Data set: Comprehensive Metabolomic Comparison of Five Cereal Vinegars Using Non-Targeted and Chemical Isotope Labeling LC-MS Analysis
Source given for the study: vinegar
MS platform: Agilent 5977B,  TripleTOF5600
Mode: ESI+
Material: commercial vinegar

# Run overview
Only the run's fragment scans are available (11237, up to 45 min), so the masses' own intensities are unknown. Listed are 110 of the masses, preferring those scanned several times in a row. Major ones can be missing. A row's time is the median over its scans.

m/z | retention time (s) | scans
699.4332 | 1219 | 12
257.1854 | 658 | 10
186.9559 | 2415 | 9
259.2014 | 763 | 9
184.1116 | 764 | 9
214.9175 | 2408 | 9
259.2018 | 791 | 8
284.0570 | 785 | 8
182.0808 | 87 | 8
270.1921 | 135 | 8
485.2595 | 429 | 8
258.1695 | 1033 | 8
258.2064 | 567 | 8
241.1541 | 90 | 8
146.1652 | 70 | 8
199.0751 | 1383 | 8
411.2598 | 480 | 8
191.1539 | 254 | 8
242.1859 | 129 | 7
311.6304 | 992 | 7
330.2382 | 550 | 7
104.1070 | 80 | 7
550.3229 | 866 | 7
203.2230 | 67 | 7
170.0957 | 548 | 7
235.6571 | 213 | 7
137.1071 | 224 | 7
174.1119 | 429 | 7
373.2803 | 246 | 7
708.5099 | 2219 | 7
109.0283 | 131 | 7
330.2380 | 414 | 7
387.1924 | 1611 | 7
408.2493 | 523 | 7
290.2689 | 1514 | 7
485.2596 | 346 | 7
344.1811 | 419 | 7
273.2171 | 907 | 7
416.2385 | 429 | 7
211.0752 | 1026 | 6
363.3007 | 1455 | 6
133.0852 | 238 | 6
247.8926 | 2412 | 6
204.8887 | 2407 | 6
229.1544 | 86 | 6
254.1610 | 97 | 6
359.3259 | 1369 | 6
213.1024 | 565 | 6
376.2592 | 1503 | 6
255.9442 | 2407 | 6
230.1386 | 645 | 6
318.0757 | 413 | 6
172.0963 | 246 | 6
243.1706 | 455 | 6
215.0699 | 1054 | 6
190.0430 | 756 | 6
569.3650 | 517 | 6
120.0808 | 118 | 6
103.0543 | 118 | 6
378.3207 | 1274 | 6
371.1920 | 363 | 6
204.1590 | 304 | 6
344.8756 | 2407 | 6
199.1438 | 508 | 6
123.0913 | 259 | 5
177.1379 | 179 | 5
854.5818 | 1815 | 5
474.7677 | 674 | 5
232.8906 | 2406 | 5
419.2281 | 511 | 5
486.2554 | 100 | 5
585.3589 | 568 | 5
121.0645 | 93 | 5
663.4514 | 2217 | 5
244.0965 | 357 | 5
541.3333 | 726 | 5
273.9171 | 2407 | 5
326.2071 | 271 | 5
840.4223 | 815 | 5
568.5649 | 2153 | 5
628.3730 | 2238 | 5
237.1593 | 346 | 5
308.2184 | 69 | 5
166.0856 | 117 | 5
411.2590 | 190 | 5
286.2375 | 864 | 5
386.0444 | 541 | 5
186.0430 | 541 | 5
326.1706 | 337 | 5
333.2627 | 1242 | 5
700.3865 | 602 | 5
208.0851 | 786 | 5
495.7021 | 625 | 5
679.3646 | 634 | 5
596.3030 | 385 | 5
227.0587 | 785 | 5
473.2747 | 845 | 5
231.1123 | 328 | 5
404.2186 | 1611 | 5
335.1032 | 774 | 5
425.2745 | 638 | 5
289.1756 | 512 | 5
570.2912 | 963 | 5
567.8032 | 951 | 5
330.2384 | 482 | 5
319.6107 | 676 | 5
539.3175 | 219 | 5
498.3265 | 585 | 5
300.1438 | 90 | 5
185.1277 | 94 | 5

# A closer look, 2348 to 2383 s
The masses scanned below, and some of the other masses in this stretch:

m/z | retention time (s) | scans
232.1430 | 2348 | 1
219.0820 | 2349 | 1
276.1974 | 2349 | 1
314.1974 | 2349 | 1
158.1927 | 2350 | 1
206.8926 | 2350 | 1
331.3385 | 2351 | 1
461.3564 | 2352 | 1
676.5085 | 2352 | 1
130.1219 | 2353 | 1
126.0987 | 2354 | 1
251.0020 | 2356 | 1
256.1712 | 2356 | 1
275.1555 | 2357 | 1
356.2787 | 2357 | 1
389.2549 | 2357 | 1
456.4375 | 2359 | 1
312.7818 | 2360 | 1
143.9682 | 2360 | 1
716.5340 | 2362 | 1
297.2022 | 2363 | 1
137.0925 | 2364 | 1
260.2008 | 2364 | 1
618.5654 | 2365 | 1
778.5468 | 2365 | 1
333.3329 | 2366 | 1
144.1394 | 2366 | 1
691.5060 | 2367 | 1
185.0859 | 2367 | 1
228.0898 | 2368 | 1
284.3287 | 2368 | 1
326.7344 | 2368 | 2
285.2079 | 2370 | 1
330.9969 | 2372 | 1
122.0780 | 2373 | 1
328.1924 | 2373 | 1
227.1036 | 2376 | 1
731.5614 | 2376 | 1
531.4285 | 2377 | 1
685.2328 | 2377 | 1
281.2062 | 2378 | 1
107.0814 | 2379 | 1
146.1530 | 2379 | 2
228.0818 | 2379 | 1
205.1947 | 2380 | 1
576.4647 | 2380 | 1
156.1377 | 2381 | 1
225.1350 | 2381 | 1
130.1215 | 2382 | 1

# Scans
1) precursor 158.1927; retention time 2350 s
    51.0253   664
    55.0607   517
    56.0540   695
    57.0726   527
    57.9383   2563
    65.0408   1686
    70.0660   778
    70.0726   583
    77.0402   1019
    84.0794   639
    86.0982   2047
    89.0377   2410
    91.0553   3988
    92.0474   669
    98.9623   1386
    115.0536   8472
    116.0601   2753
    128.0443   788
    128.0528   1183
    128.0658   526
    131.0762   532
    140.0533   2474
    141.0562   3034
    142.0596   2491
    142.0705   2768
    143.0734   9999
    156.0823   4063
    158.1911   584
No annotation.

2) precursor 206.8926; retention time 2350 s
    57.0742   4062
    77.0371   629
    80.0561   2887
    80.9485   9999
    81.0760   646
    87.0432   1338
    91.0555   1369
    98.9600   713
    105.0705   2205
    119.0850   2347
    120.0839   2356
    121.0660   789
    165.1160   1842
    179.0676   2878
Unknown.

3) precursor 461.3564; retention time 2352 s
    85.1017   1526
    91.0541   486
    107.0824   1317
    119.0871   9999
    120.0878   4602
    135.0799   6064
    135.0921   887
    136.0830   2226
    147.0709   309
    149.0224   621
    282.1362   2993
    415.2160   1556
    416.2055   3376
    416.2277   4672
Low-mass fragments fit 135.0921 C8H11N2+, 85.1017 C6H13+.

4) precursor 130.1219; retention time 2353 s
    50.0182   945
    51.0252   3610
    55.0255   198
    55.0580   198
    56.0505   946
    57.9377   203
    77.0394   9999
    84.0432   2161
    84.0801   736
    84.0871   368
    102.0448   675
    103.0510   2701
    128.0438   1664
Tentative composition C7H16NO+. The call may need more than this one scan. Some main peaks are unassigned, so the spectrum may be mixed.

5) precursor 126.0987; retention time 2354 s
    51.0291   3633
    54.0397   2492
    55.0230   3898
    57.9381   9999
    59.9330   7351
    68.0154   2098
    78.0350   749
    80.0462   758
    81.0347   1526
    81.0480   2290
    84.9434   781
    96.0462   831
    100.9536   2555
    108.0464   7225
Unassigned.

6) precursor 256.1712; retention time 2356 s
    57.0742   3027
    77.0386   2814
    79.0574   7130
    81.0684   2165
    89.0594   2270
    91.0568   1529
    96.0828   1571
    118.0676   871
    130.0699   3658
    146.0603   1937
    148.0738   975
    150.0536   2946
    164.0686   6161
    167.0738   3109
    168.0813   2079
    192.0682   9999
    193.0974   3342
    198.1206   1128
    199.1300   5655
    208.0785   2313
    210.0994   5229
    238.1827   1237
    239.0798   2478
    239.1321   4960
Low-mass fragments fit 77.0386 C6H5+.

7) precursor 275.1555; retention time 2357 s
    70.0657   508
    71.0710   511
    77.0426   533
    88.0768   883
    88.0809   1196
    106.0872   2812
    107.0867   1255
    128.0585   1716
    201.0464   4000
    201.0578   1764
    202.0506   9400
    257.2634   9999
Low-mass fragments fit 107.0867 C8H11+, 106.0872 C4H12NO2+, 88.0768 C4H10NO+, 70.0657 C4H8N+.

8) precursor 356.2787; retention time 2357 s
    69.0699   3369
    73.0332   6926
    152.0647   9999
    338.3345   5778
Tentative composition C20H38NO4+.

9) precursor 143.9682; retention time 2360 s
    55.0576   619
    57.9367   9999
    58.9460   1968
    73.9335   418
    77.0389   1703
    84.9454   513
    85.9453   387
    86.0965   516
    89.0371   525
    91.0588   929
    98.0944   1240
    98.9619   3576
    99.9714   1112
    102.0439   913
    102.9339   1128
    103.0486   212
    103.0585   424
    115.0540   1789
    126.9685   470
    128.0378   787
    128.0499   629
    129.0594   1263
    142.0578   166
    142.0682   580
No annotation.

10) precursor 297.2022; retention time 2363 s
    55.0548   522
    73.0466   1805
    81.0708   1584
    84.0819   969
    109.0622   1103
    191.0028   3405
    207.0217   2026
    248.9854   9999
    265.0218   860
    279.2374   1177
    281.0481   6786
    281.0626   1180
Low-mass fragments fit 84.0819 C5H10N+, 81.0708 C6H9+, 55.0548 C4H7+.

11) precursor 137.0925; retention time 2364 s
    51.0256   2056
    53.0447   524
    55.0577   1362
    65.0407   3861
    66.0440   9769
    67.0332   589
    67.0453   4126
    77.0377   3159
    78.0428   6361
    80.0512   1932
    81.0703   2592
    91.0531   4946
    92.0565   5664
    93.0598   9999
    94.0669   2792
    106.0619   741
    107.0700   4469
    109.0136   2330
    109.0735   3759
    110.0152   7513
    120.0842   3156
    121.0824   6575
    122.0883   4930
Low-mass fragments fit 107.0700 C4H11O3+.

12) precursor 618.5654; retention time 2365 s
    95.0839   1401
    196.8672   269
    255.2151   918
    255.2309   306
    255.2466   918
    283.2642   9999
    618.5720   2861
Tentative composition C36H76NO6+.
Annotated peaks:
- 283.2642: C18H35O2+
- 618.5720: precursor
Structure candidates for C36H72O6 [M+NH4]+, most likely first:
- 2-(hydroxymethyl)-6-triacontan-2-yloxyoxane-3,4,5-triol, CCCCCCCCCCCCCCCCCCCCCCCCCCCCC(C)OC1OC(CO)C(O)C(O)C1O 0.10
- 9,10-dihydroxyoctadecyl 9,10-dihydroxyoctadecanoate, CCCCCCCCC(O)C(O)CCCCCCCCOC(=O)CCCCCCCC(O)C(O)CCCCCCCC 0.04
- not listed 0.86

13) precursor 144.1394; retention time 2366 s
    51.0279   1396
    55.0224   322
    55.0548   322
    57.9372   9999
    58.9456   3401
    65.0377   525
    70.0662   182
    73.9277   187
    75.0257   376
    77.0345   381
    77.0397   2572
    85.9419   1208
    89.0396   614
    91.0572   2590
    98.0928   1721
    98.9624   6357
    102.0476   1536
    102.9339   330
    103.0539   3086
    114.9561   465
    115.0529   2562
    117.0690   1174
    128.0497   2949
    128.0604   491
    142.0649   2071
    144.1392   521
No annotation.

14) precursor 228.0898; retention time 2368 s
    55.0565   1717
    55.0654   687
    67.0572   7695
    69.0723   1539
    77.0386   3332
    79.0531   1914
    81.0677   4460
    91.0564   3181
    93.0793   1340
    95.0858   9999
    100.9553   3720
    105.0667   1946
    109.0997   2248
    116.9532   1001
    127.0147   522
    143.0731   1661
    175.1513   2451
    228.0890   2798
Low-mass fragments fit 95.0858 C7H11+, 77.0386 C6H5+.

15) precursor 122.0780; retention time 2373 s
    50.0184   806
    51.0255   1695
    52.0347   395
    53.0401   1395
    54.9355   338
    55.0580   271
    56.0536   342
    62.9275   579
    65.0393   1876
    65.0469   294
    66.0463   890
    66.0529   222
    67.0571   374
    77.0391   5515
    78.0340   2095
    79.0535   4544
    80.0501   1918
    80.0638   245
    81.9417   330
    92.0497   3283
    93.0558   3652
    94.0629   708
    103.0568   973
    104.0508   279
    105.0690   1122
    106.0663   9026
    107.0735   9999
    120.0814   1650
Not annotated.

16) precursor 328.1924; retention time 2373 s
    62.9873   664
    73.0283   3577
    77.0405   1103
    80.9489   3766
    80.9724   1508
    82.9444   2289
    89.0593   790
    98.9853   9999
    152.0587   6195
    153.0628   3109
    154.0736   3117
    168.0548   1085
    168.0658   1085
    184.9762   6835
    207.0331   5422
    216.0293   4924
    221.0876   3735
Low-mass fragments fit 89.0593 C4H9O2+, 73.0283 C3H5O2+.

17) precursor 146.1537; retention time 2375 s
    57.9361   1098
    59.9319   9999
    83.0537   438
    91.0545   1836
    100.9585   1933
The ion is C8H20NO+. Some main peaks are unassigned, so the spectrum may be mixed.

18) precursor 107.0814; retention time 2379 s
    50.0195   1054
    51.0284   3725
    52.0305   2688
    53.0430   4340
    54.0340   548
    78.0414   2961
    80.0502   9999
Not annotated.

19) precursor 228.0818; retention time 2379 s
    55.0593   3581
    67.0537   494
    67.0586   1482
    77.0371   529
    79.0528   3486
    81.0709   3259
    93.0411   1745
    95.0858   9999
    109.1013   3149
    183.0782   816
Low-mass fragments fit 109.1013 C8H13+, 95.0858 C7H11+, 81.0709 C6H9+.

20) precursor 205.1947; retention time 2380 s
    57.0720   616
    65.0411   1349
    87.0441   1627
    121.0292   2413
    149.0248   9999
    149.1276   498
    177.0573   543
Tentative composition C15H25+. The call may need more than this one scan. Some main peaks are unassigned, so the spectrum may be mixed.

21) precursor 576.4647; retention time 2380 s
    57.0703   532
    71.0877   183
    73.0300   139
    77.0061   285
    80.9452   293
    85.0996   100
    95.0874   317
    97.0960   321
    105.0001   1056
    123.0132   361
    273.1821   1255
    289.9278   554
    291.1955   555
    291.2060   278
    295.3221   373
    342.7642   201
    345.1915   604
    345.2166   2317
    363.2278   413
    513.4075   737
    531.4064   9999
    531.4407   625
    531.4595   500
Tentative composition C32H66NO5S+. The call may need more than this one scan.
Annotated peaks:
- 57.0703: C4H9+
- 105.0001: C3H5O2S+
- 291.1955: C18H27O3+
- 531.4064: C30H59O5S+ (loss of C2H7N)

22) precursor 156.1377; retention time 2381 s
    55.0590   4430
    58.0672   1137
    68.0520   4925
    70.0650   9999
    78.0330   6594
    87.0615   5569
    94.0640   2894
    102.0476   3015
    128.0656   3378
Likely formula C9H17NO ([M+H]+, ion C9H18NO+).

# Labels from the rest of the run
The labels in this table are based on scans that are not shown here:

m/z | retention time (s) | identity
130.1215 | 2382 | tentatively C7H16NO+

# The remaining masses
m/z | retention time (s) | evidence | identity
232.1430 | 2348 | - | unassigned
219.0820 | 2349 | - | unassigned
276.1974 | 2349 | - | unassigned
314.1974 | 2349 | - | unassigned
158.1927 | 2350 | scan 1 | unassigned
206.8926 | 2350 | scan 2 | unassigned
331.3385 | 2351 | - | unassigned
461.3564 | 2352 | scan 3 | unassigned
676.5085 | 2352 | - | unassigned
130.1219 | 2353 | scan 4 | tentatively C7H16NO+ (the spectrum may be mixed)
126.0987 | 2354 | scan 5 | unassigned
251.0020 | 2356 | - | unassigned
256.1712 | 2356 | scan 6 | unassigned
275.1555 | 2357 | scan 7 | unassigned
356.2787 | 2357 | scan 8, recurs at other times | tentatively C20H38NO4+ (perhaps background, or a peak's tail)
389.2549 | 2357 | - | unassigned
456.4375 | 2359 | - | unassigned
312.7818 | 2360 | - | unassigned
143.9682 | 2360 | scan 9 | unassigned
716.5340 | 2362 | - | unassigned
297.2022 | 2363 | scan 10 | unassigned
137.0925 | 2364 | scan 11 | unassigned
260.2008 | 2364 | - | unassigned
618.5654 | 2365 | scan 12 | tentatively C36H76NO6+
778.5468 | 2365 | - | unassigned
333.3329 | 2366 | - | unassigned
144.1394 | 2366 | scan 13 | unassigned
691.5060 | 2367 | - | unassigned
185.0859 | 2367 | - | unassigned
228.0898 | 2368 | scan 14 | unassigned
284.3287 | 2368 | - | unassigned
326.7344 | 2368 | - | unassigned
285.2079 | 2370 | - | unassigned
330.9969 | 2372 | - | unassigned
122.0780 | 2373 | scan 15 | unassigned
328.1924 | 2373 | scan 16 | unassigned
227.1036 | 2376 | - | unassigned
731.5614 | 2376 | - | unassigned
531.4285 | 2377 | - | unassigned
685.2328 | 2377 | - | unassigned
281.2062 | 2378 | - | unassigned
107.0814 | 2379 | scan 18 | unassigned
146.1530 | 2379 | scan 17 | probably C8H20NO+ (the spectrum may be mixed)
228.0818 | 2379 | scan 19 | unassigned
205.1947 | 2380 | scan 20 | tentatively C15H25+ (the spectrum may be mixed)
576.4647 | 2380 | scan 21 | tentatively C32H66NO5S+
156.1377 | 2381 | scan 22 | probably C9H17NO [M+H]+
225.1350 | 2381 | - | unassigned